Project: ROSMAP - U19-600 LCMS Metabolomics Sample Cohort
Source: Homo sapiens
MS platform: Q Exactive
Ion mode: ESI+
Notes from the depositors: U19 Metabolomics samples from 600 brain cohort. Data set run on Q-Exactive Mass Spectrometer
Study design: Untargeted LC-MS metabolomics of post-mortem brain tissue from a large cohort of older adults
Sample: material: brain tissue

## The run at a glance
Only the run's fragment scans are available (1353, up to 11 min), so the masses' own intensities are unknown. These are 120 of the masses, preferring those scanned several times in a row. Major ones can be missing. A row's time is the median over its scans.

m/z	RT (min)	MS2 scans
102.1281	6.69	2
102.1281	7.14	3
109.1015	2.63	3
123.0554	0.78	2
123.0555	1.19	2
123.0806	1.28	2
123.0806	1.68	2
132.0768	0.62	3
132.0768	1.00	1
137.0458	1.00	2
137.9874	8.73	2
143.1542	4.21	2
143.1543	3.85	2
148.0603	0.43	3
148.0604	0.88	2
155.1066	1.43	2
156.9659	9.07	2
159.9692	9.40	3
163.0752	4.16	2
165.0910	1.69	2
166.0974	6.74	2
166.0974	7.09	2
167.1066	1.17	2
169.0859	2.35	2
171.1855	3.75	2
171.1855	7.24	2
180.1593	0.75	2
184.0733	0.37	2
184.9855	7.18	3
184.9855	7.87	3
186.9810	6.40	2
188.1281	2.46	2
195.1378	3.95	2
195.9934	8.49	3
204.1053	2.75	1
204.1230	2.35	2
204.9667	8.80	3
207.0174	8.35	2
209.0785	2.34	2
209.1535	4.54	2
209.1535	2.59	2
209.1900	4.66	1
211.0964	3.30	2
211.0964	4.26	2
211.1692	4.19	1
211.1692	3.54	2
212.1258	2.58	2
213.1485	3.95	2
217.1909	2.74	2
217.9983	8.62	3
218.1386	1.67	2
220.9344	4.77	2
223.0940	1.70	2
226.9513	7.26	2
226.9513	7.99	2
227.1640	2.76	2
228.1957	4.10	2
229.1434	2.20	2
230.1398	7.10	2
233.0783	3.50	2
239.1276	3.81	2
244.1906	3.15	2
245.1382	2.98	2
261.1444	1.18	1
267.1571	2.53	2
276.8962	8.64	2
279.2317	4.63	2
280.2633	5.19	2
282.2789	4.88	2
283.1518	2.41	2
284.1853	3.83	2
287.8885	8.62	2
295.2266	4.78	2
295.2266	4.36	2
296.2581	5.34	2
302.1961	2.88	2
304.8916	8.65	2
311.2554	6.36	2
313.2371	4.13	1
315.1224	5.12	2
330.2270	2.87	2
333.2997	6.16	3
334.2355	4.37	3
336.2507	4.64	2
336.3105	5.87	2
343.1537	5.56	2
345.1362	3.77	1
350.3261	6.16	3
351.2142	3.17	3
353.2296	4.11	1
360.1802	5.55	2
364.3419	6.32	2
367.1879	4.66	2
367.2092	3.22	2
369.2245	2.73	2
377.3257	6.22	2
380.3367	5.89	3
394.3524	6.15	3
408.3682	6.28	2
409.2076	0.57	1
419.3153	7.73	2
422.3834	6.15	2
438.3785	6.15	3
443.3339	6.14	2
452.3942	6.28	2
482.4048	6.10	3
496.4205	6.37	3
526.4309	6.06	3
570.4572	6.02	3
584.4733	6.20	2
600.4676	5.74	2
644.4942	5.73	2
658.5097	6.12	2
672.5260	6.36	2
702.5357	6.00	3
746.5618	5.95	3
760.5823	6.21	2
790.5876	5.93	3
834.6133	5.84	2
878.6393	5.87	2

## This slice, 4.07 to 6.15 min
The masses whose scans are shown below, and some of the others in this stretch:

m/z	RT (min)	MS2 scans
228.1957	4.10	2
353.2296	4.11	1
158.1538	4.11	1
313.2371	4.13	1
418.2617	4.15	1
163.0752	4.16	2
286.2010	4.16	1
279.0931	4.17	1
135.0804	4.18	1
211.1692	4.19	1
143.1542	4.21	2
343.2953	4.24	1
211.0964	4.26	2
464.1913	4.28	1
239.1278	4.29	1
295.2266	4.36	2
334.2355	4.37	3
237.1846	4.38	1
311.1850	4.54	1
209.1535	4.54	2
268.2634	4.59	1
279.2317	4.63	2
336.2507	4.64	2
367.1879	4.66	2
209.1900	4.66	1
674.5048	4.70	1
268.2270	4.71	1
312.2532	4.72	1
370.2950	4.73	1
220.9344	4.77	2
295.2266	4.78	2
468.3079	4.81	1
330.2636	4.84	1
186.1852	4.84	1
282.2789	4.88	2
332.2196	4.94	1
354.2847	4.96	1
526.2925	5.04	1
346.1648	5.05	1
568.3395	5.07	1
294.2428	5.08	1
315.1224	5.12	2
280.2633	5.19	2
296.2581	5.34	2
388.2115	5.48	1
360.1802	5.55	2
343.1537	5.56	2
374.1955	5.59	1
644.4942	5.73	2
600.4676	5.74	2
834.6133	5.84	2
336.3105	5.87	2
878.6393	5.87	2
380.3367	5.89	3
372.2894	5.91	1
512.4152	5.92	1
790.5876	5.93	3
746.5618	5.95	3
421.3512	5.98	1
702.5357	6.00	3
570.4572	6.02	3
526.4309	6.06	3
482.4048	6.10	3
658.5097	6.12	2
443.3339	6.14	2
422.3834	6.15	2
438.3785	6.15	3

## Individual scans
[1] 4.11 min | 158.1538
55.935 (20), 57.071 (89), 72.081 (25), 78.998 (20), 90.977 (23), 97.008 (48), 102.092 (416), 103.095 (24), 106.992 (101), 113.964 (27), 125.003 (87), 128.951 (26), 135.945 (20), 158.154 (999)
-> The ion is C9H20NO+.
Fragment ions: 57.071 C4H9+ (loss of C5H11NO); 72.081 C4H10N+ (loss of C5H10O); 102.092 C5H12NO+ (loss of C4H8); 158.154 C9H20NO+ (precursor)

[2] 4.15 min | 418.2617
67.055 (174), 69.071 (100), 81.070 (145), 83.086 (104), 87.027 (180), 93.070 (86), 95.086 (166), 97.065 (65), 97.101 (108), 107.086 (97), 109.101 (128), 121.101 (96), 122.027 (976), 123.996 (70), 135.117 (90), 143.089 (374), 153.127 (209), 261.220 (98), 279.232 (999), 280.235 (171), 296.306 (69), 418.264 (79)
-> C21H40NO5S+; most likely C21H39NO5S as [M+H]+. No structure assigned.
Fragment ions: 67.055 C5H7+; 69.071 C5H9+; 81.070 C6H9+; 83.086 C6H11+; 87.027 C4H7S+; 93.070 C7H9+; 95.086 C7H11+; 97.065 C6H9O+; 97.101 C7H13+; 107.086 C8H11+; 109.101 C8H13+; 121.101 C9H13+; 122.027 C3H8NO2S+; 135.117 C10H15+; 143.089 C8H15S+; 153.127 C10H17O+; 279.232 C18H31O2+ (loss of C3H9NO3S); 418.264 C21H40NO5S+ (precursor)
Possible structures for C21H39NO5S [M+H]+ (probability): 0.12 CCCCCCCC(CC(=O)CCCCCCCC(=O)O)SCC(N)C(=O)O (in silico); 0.04 CCCCCCCCCCCCC=CC(SCC(N)C(=O)O)C(O)CC(=O)O; 0.84 not listed

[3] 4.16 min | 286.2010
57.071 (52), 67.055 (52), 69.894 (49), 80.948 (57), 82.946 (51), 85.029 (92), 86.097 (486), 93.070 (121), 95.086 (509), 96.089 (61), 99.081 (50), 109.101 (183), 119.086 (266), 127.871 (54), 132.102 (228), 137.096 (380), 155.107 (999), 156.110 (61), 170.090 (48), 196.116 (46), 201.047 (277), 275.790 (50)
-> The ion is C15H28NO4+. Class: Carboxylic acids and derivatives.
Fragment ions: 57.071 C4H9+; 67.055 C5H7+; 85.029 C4H5O2+; 86.097 C5H12N+; 93.070 C7H9+ (loss of C8H19NO4); 95.086 C7H11+ (loss of C8H17NO4); 99.081 C6H11O+ (loss of C9H17NO3); 109.101 C8H13+ (loss of C7H15NO4); 119.086 C9H11+; 132.102 C6H14NO2+ (loss of C9H14O2); 137.096 C9H13O+ (loss of C6H15NO3); 155.107 C9H15O2+ (loss of C6H13NO2)

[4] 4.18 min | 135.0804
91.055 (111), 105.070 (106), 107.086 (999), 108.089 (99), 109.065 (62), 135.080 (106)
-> The ion is C9H11O+. Class: Benzene and substituted derivatives.
Fragment ions: 91.055 C7H7+ (loss of C2H4O); 105.070 C8H9+ (loss of CH2O); 107.086 C8H11+ (loss of CO); 109.065 C7H9O+ (loss of C2H2); 135.080 C9H11O+ (precursor)

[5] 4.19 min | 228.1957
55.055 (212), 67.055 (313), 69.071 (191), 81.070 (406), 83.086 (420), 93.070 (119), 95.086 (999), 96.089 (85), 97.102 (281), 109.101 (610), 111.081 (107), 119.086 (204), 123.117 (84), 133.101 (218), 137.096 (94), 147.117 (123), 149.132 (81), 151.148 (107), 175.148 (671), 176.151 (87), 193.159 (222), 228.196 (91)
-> The ion is C13H26NO2+. Class: Fatty Acyls.
Fragment ions: 55.055 C4H7+ (loss of C9H19NO2); 67.055 C5H7+ (loss of C8H19NO2); 69.071 C5H9+ (loss of C8H17NO2); 81.070 C6H9+ (loss of C7H17NO2); 83.086 C6H11+ (loss of C7H15NO2); 93.070 C7H9+; 95.086 C7H11+ (loss of C6H15NO2); 97.102 C7H13+ (loss of C6H13NO2); 109.101 C8H13+ (loss of C5H13NO2); 111.081 C7H11O+ (loss of C6H15NO); 119.086 C9H11+; 123.117 C9H15+ (loss of C4H11NO2); 133.101 C10H13+; 147.117 C11H15+; 149.132 C11H17+; 151.148 C11H19+ (loss of C2H7NO2); 175.148 C13H19+ (loss of 2 H2O + NH3); 193.159 C13H21O+ (loss of H2O + NH3); 228.196 C13H26NO2+ (precursor)

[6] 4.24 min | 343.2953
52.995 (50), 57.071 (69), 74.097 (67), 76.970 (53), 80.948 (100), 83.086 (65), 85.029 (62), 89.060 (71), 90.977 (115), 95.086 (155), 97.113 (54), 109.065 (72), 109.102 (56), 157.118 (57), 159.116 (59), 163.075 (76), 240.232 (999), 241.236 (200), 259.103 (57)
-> The ion is C19H39N2O3+. Class: Carboxylic acids and derivatives.
Fragment ions: 57.071 C4H9+; 74.097 C4H12N+; 83.086 C6H11+; 85.029 C4H5O2+; 95.086 C7H11+; 109.065 C7H9O+; 109.102 C8H13+; 163.075 C10H11O2+; 240.232 C15H30NO+ (loss of C4H9NO2)

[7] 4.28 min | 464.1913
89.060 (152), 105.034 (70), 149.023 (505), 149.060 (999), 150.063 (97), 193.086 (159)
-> C23H30NO9+; most likely C23H26O9 as [M+NH4]+. No structure assigned. Class: Benzene and substituted derivatives.
Fragment ions: 89.060 C4H9O2+; 105.034 C7H5O+; 149.023 C8H5O3+; 149.060 C9H9O2+; 193.086 C11H13O3+
Possible structures for C23H26O9 [M+NH4]+ (probability): 0.23 O=C(OCCOCCOC(=O)c1ccccc1C(=O)OCCOCCO)c1ccccc1 (in silico); 0.77 not listed

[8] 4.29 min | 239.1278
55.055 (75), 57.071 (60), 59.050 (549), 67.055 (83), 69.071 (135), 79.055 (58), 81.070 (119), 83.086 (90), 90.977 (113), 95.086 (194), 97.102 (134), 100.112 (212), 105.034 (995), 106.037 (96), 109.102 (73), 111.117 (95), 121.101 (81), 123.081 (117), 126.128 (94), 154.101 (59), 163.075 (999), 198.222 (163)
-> C13H19O4+; most likely C13H18O4 as [M+H]+. No structure assigned. Class: Benzene and substituted derivatives.
Fragment ions: 55.055 C4H7+ (loss of C9H12O4); 57.071 C4H9+ (loss of C9H10O4); 59.050 C3H7O+ (loss of C10H12O3); 67.055 C5H7+ (loss of C8H12O4); 69.071 C5H9+ (loss of C8H10O4); 79.055 C6H7+ (loss of C7H12O4); 81.070 C6H9+ (loss of C7H10O4); 83.086 C6H11+ (loss of C7H8O4); 95.086 C7H11+ (loss of C6H8O4); 97.102 C7H13+ (loss of C6H6O4); 105.034 C7H5O+ (loss of C6H14O3); 109.102 C8H13+ (loss of C5H6O4); 111.117 C8H15+ (loss of C5H4O4); 121.101 C9H13+ (loss of C4H6O4); 123.081 C8H11O+ (loss of C5H8O3); 163.075 C10H11O2+ (loss of C3H8O2)

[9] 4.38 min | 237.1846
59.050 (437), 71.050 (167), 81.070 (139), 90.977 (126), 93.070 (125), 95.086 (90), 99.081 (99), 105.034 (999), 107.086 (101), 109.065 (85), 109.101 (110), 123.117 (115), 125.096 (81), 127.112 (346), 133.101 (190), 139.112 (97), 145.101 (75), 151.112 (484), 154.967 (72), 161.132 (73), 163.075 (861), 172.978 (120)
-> C15H25O2+; most likely C15H24O2 as [M+H]+. No structure assigned.
Fragment ions: 59.050 C3H7O+ (loss of C12H18O); 71.050 C4H7O+ (loss of C11H18O); 81.070 C6H9+ (loss of C9H16O2); 93.070 C7H9+ (loss of C8H16O2); 95.086 C7H11+ (loss of C8H14O2); 99.081 C6H11O+ (loss of C9H14O); 105.034 C7H5O+; 107.086 C8H11+ (loss of C7H14O2); 109.065 C7H9O+ (loss of C8H16O); 109.101 C8H13+ (loss of C7H12O2); 123.117 C9H15+ (loss of C6H10O2); 125.096 C8H13O+ (loss of C7H12O); 127.112 C8H15O+ (loss of C7H10O); 133.101 C10H13+ (loss of C5H12O2); 139.112 C9H15O+ (loss of C6H10O); 151.112 C10H15O+ (loss of C5H10O); 161.132 C12H17+ (loss of C3H8O2)

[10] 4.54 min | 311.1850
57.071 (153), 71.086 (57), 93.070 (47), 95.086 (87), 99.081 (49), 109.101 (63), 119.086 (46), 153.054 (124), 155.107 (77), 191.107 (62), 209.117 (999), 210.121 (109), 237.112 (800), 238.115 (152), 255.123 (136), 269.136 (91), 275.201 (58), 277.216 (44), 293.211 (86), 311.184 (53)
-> C17H27O5+; most likely C17H26O5 as [M+H]+. No structure assigned.
Fragment ions: 57.071 C4H9+; 71.086 C5H11+; 93.070 C7H9+; 95.086 C7H11+; 99.081 C6H11O+; 109.101 C8H13+; 119.086 C9H11+ (loss of C8H16O5); 153.054 C8H9O3+ (loss of C9H18O2); 155.107 C9H15O2+ (loss of C8H12O3); 191.107 C12H15O2+ (loss of C5H12O3); 209.117 C12H17O3+ (loss of C5H10O2); 237.112 C13H17O4+ (loss of C4H10O); 255.123 C13H19O5+ (loss of C4H8); 311.184 C17H27O5+ (precursor)

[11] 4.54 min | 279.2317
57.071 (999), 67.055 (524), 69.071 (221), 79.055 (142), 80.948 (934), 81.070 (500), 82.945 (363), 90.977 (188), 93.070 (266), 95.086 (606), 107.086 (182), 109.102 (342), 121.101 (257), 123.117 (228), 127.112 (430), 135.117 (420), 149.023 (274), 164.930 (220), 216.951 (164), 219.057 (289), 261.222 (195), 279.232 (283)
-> The ion is C18H31O2+.
Fragment ions: 57.071 C4H9+; 67.055 C5H7+; 69.071 C5H9+; 79.055 C6H7+; 81.070 C6H9+ (loss of C12H22O2); 93.070 C7H9+ (loss of C11H22O2); 95.086 C7H11+ (loss of C11H20O2); 107.086 C8H11+ (loss of C10H20O2); 109.102 C8H13+ (loss of C10H18O2); 121.101 C9H13+ (loss of C9H18O2); 123.117 C9H15+ (loss of C9H16O2); 127.112 C8H15O+ (loss of C10H16O); 135.117 C10H15+ (loss of C8H16O2); 261.222 C18H29O+ (loss of H2O); 279.232 C18H31O2+ (precursor)

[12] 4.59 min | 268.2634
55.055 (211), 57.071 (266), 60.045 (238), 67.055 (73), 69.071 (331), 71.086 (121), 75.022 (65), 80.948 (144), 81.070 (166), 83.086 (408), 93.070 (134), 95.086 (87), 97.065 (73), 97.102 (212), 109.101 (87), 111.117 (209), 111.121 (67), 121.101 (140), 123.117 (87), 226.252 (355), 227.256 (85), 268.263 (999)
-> The ion is C17H34NO+.
Fragment ions: 55.055 C4H7+; 57.071 C4H9+; 60.045 C2H6NO+; 67.055 C5H7+; 69.071 C5H9+ (loss of C12H25NO); 71.086 C5H11+ (loss of C12H23NO); 81.070 C6H9+ (loss of C11H25NO); 83.086 C6H11+ (loss of C11H23NO); 93.070 C7H9+; 95.086 C7H11+ (loss of C10H23NO); 97.065 C6H9O+ (loss of C11H25N); 97.102 C7H13+ (loss of C10H21NO); 109.101 C8H13+ (loss of C9H21NO); 111.117 C8H15+ (loss of C9H19NO); 121.101 C9H13+; 123.117 C9H15+ (loss of C8H19NO); 226.252 C15H32N+ (loss of C2H2O); 268.263 C17H34NO+ (precursor)

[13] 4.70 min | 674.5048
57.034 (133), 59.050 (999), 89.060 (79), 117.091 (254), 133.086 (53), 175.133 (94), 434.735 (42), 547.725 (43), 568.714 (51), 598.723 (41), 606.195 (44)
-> [M+NH4]+ of C33H68O12: PPG (11), CC(O)COC(C)COC(C)COC(C)COC(C)COC(C)COC(C)COC(C)COC(C)COC(C)COC(C)CO. Class: Organooxygen compounds.
Fragment ions: 57.034 C3H5O+; 59.050 C3H7O+; 89.060 C4H9O2+ from *COC(C)CO; 117.091 C6H13O2+; 133.086 C6H13O3+; 175.133 C9H19O3+
Possible structures for C33H68O12 [M+NH4]+ (probability): 0.91 PPG (11), CC(O)COC(C)COC(C)COC(C)COC(C)COC(C)COC(C)COC(C)COC(C)COC(C)COC(C)CO; 0.09 not listed

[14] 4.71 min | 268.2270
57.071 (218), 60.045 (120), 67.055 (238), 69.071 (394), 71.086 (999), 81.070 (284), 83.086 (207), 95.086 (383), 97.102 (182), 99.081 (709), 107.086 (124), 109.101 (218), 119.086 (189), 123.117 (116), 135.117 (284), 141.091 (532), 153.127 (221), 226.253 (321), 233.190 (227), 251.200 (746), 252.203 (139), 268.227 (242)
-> The ion is C16H30NO2+.
Fragment ions: 57.071 C4H9+; 60.045 C2H6NO+; 67.055 C5H7+; 69.071 C5H9+ (loss of C11H21NO2); 71.086 C5H11+ (loss of C11H19NO2); 81.070 C6H9+ (loss of C10H21NO2); 83.086 C6H11+ (loss of C10H19NO2); 95.086 C7H11+ (loss of C9H19NO2); 97.102 C7H13+ (loss of C9H17NO2); 99.081 C6H11O+ (loss of C10H19NO); 107.086 C8H11+ (loss of C8H19NO2); 109.101 C8H13+ (loss of C8H17NO2); 119.086 C9H11+; 123.117 C9H15+ (loss of C7H15NO2); 135.117 C10H15+ (loss of C6H15NO2); 141.091 C8H13O2+ (loss of C8H17N); 153.127 C10H17O+ (loss of C6H13NO); 233.190 C16H25O+ (loss of H2O + NH3); 251.200 C16H27O2+ (loss of NH3); 268.227 C16H30NO2+ (precursor)

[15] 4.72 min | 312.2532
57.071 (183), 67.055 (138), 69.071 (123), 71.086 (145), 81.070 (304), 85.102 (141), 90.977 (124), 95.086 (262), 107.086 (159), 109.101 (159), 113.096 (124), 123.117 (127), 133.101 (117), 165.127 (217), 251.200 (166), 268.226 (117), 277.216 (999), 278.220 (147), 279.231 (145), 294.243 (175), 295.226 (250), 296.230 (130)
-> The ion is C18H34NO3+.
Fragment ions: 57.071 C4H9+; 67.055 C5H7+; 69.071 C5H9+; 71.086 C5H11+; 81.070 C6H9+; 85.102 C6H13+; 95.086 C7H11+; 107.086 C8H11+; 109.101 C8H13+; 113.096 C7H13O+ (loss of C11H21NO2); 123.117 C9H15+ (loss of C9H19NO3); 133.101 C10H13+; 165.127 C11H17O+ (loss of C7H17NO2); 251.200 C16H27O2+ (loss of C2H7NO); 277.216 C18H29O2+ (loss of H2O + NH3); 294.243 C18H32NO2+ (loss of H2O)

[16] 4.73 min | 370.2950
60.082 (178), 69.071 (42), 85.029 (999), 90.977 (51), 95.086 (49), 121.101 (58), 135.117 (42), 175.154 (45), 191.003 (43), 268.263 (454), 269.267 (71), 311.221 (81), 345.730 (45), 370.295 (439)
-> CAR 14:1, C21H39NO4, [M+H]+; acylcarnitine by its class-specific fragments.
Fragment ions: 60.082 C3H10N+; 69.071 C5H9+; 85.029 C4H5O2+; 95.086 C7H11+; 121.101 C9H13+; 135.117 C10H15+; 268.263 C17H34NO+ (loss of C4H6O3); 311.221 C18H31O4+ (loss of C3H9N); 370.295 C21H40NO4+ (precursor)

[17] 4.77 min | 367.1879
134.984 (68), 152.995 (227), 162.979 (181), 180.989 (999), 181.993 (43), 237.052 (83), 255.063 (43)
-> C16H32O7P+; most likely C16H31O7P as [M+H]+. No structure assigned. Class: Organic phosphonic acids and derivatives.
Fragment ions: 134.984 C3H4O4P+; 152.995 C3H6O5P+; 162.979 C4H4O5P+; 180.989 C4H6O6P+ (loss of C12H26O); 237.052 C8H14O6P+ (loss of C8H18O); 255.063 C8H16O7P+ (loss of C8H16)
Possible structures for C16H31O7P [M+H]+ (probability): 0.07 CCCCOC(=O)CC(C(=O)O)P(=O)(OCCCC)OCCCC (in silico); 0.05 CCCCOC(=O)CC(C(=O)OCCCC)P(=O)(OCC)OCC (in silico); 0.88 not listed

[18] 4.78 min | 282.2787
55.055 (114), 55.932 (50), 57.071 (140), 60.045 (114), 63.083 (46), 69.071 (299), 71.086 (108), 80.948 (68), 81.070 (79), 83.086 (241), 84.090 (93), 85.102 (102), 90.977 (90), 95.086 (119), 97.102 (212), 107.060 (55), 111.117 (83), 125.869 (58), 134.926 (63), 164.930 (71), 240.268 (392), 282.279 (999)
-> The ion is C18H36NO+.
Fragment ions: 55.055 C4H7+; 57.071 C4H9+; 60.045 C2H6NO+; 69.071 C5H9+; 71.086 C5H11+; 81.070 C6H9+; 83.086 C6H11+ (loss of C12H25NO); 85.102 C6H13+ (loss of C12H23NO); 95.086 C7H11+ (loss of C11H25NO); 97.102 C7H13+ (loss of C11H23NO); 111.117 C8H15+ (loss of C10H21NO); 240.268 C16H34N+ (loss of C2H2O); 282.279 C18H36NO+ (precursor)
Possible structures (probability): 0.26 N-[(E)-hexadec-2-enyl]acetamide, CCCCCCCCCCCCCC=CCNC(C)=O as [M+H]+; 0.08 N-[(2S,3R)-3-hydroxyhexadecan-2-yl]acetamide, CCCCCCCCCCCCCC(O)C(C)NC(C)=O as [M+H-H2O]+; 0.66 not listed

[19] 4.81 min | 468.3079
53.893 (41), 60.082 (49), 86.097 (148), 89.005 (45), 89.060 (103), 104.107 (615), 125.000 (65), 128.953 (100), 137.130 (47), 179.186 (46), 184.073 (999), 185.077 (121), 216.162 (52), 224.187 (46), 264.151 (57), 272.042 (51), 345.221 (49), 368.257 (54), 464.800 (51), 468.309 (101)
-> Level 3: LPC 14:0 | C22H46NO7P | [M+H]+. Branching and the place of the chain on the backbone are not determined.
Fragment ions: 60.082 C3H10N+; 86.097 C5H12N+; 89.060 C4H9O2+; 104.107 C5H14NO+; 125.000 C2H6O4P+; 184.073 C5H15NO4P+; 368.257 C17H39NO5P+ (loss of C5H8O2); 468.309 C22H47NO7P+ (precursor)

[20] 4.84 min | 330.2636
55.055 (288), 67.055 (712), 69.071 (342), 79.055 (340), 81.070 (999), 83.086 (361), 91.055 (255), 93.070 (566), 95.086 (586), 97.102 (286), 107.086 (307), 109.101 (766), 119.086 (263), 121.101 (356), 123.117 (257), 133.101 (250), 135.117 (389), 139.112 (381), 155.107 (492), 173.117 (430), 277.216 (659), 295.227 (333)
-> C18H36NO4+; most likely C18H32O4 as [M+NH4]+. No structure assigned.
Fragment ions: 55.055 C4H7+; 67.055 C5H7+; 69.071 C5H9+; 79.055 C6H7+; 81.070 C6H9+; 83.086 C6H11+; 91.055 C7H7+; 93.070 C7H9+; 95.086 C7H11+; 97.102 C7H13+; 107.086 C8H11+; 109.101 C8H13+; 119.086 C9H11+; 121.101 C9H13+; 123.117 C9H15+; 133.101 C10H13+; 135.117 C10H15+; 139.112 C9H15O+ (loss of C9H21NO3); 155.107 C9H15O2+ (loss of C9H21NO2); 173.117 C9H17O3+ (loss of C9H19NO); 277.216 C18H29O2+ (loss of 2 H2O + NH3); 295.227 C18H31O3+ (loss of H2O + NH3)

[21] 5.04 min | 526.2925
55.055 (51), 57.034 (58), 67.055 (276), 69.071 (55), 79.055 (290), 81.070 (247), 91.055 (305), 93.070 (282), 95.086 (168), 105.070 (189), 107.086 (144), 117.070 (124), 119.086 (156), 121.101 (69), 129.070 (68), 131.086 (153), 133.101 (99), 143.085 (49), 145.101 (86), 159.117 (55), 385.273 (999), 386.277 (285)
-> lysophosphatidylethanolamine; LPE 22:6; C27H44NO7P; [M+H]+.
Fragment ions: 55.055 C4H7+; 57.034 C3H5O+; 67.055 C5H7+; 69.071 C5H9+; 79.055 C6H7+; 81.070 C6H9+; 91.055 C7H7+; 93.070 C7H9+; 95.086 C7H11+; 105.070 C8H9+; 107.086 C8H11+; 117.070 C9H9+; 119.086 C9H11+; 121.101 C9H13+; 129.070 C10H9+; 131.086 C10H11+; 133.101 C10H13+; 143.085 C11H11+; 145.101 C11H13+; 159.117 C12H15+; 385.273 C25H37O3+ (loss of C2H8NO4P)

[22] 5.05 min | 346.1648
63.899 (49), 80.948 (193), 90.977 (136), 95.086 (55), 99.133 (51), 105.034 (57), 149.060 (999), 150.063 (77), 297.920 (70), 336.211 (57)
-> C19H24NO5+; most likely C19H20O5 as [M+NH4]+. No structure assigned.
Fragment ions: 95.086 C7H11+; 105.034 C7H5O+; 149.060 C9H9O2+ (loss of C10H15NO3)
Possible structures for C19H20O5 [M+NH4]+ (probability): 0.29 3-(2-benzoyloxyethoxy)propyl benzoate, O=C(OCCCOCCOC(=O)c1ccccc1)c1ccccc1; 0.20 2-(2-benzoyloxypropoxy)ethyl benzoate, CC(COCCOC(=O)c1ccccc1)OC(=O)c1ccccc1; 0.06 2-(1-benzoyloxypropan-2-yloxy)ethyl benzoate, CC(COC(=O)c1ccccc1)OCCOC(=O)c1ccccc1; 0.45 not listed

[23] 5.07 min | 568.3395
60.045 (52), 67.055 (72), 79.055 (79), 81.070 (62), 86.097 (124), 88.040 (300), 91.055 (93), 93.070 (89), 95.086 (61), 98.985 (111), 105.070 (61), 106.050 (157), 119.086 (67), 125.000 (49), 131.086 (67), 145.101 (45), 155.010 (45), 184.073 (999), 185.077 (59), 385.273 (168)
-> lysophosphatidylcholine; LPC 22:6; C30H50NO7P; [M+H]+.
Fragment ions: 60.045 C2H6NO+; 67.055 C5H7+; 79.055 C6H7+; 81.070 C6H9+; 86.097 C5H12N+; 88.040 C3H6NO2+; 91.055 C7H7+; 93.070 C7H9+; 95.086 C7H11+; 98.985 H4O4P+; 105.070 C8H9+; 106.050 C3H8NO3+; 119.086 C9H11+; 125.000 C2H6O4P+; 131.086 C10H11+; 145.101 C11H13+; 155.010 C3H8O5P+; 184.073 C5H15NO4P+; 385.273 C25H37O3+ (loss of C5H14NO4P)

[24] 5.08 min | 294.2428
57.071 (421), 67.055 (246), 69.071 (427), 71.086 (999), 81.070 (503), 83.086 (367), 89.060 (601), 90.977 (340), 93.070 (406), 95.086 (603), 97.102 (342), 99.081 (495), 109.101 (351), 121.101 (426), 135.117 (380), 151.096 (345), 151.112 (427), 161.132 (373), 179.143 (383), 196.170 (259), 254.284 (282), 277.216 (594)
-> The ion is C18H32NO2+.
Fragment ions: 57.071 C4H9+; 67.055 C5H7+; 69.071 C5H9+; 71.086 C5H11+; 81.070 C6H9+; 83.086 C6H11+; 93.070 C7H9+; 95.086 C7H11+ (loss of C11H21NO2); 97.102 C7H13+ (loss of C11H19NO2); 99.081 C6H11O+ (loss of C12H21NO); 109.101 C8H13+ (loss of C10H19NO2); 121.101 C9H13+ (loss of C9H19NO2); 135.117 C10H15+ (loss of C8H17NO2); 151.112 C10H15O+ (loss of C8H17NO); 161.132 C12H17+ (loss of C6H15NO2); 179.143 C12H19O+ (loss of C6H13NO); 196.170 C12H22NO+ (loss of C6H10O); 277.216 C18H29O2+ (loss of NH3)

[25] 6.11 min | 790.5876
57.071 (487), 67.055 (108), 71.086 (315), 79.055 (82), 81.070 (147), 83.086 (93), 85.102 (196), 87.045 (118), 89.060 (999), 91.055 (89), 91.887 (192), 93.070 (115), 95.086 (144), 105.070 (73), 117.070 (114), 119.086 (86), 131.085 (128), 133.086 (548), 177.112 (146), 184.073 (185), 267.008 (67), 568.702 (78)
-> Tentative composition C39H84NO14+. A better scan would help confirm this.
Fragment ions: 57.071 C4H9+; 67.055 C5H7+; 71.086 C5H11+; 79.055 C6H7+; 81.070 C6H9+; 83.086 C6H11+; 85.102 C6H13+; 87.045 C4H7O2+; 89.060 C4H9O2+; 91.055 C7H7+; 93.070 C7H9+; 95.086 C7H11+; 105.070 C8H9+; 117.070 C9H9+; 119.086 C9H11+; 131.085 C10H11+; 133.086 C6H13O3+; 177.112 C8H17O4+
Possible structures for C39H80O14 [M+NH4]+ (probability): 0.24 CCCCCCCCCCCCCOCCOCCOCCOCCOCCOCCOCCOCCOCCOCCOCCOCCOCCO; 0.76 not listed

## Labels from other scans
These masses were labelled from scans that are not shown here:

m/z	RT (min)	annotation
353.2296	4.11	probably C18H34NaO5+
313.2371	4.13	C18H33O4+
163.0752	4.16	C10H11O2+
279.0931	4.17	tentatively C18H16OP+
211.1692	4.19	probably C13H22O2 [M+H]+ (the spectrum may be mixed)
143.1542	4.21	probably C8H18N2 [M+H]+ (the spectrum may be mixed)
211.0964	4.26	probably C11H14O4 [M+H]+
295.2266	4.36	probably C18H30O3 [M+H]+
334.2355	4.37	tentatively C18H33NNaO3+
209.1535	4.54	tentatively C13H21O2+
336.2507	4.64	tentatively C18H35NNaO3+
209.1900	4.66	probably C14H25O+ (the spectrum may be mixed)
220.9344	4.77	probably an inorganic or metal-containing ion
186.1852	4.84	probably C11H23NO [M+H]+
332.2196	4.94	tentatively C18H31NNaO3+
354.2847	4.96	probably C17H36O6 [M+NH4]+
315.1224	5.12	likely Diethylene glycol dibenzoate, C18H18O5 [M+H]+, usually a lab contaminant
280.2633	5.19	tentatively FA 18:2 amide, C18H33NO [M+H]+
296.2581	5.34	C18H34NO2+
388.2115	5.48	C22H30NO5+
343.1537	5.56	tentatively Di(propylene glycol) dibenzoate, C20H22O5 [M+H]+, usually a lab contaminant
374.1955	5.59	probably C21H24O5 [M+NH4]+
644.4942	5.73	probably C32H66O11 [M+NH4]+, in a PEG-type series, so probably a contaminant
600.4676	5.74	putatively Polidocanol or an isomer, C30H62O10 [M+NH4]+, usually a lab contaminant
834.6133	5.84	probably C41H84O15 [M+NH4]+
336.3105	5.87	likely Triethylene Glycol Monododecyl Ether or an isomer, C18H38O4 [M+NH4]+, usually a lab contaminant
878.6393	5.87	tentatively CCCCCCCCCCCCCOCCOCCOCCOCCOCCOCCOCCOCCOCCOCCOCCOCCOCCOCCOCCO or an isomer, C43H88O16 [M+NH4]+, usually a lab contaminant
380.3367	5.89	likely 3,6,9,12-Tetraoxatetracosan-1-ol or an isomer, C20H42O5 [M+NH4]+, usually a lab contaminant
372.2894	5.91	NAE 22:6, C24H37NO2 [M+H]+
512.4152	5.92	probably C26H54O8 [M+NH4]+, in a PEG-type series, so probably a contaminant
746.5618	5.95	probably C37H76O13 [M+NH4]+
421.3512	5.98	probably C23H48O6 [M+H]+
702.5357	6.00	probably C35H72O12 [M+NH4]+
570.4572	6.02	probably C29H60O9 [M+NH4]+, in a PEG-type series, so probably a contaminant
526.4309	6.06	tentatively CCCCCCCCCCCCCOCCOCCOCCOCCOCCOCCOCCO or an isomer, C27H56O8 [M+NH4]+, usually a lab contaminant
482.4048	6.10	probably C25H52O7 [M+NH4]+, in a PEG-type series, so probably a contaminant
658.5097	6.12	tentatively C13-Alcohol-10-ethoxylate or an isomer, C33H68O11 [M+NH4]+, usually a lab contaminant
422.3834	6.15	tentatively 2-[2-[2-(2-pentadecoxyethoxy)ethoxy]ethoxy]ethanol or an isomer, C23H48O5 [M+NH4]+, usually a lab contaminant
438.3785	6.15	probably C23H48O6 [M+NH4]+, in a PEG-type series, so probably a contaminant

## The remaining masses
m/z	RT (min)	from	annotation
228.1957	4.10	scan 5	C13H26NO2+
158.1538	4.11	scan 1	C9H20NO+
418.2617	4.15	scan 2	probably C21H39NO5S [M+H]+
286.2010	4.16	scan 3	C15H28NO4+
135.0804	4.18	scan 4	C9H11O+
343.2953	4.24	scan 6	C19H39N2O3+
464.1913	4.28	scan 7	probably C23H26O9 [M+NH4]+
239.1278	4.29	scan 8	probably C13H18O4 [M+H]+
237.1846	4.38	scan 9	probably C15H24O2 [M+H]+
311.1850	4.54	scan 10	probably C17H26O5 [M+H]+
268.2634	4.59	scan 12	C17H34NO+
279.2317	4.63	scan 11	C18H31O2+
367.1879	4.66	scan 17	probably C16H31O7P [M+H]+
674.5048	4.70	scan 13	PPG (11), C33H68O12 [M+NH4]+, usually a lab contaminant
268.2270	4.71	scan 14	C16H30NO2+
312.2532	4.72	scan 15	C18H34NO3+
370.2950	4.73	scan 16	CAR 14:1, C21H39NO4 [M+H]+
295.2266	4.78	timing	probably [M+H-H2O]+ of the molecule that gives 330.2636 (C18H32O4)
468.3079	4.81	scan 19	LPC 14:0, C22H46NO7P [M+H]+
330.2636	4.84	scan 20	probably C18H32O4 [M+NH4]+
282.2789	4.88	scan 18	C18H36NO+
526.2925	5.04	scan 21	LPE 22:6, C27H44NO7P [M+H]+
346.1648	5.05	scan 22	probably C19H20O5 [M+NH4]+
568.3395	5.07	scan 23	LPC 22:6, C30H50NO7P [M+H]+
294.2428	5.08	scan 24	C18H32NO2+
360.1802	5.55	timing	probably [M+NH4]+ of the molecule that gives 343.1537 (tentatively Di(propylene glycol) dibenzoate), usually a lab contaminant
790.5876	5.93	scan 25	tentatively C39H84NO14+
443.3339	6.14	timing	probably [M+Na]+ of the molecule that gives 438.3785 (C23H48O6), in a PEG-type series, so probably a contaminant

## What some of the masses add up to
- At 4.84 min, 2 masses probably come from one molecule, C18H32O4: 330.2636 [M+NH4]+ and 295.2266 [M+H-H2O]+.
- At 5.56 min, 2 masses probably come from one molecule, tentatively Di(propylene glycol) dibenzoate (C20H22O5), usually a lab contaminant: 343.1537 [M+H]+ and 360.1802 [M+NH4]+.
- At 6.15 min, 2 masses probably come from one molecule, C23H48O6, in a PEG-type series, so probably a contaminant: 438.3785 [M+NH4]+ and 443.3339 [M+Na]+.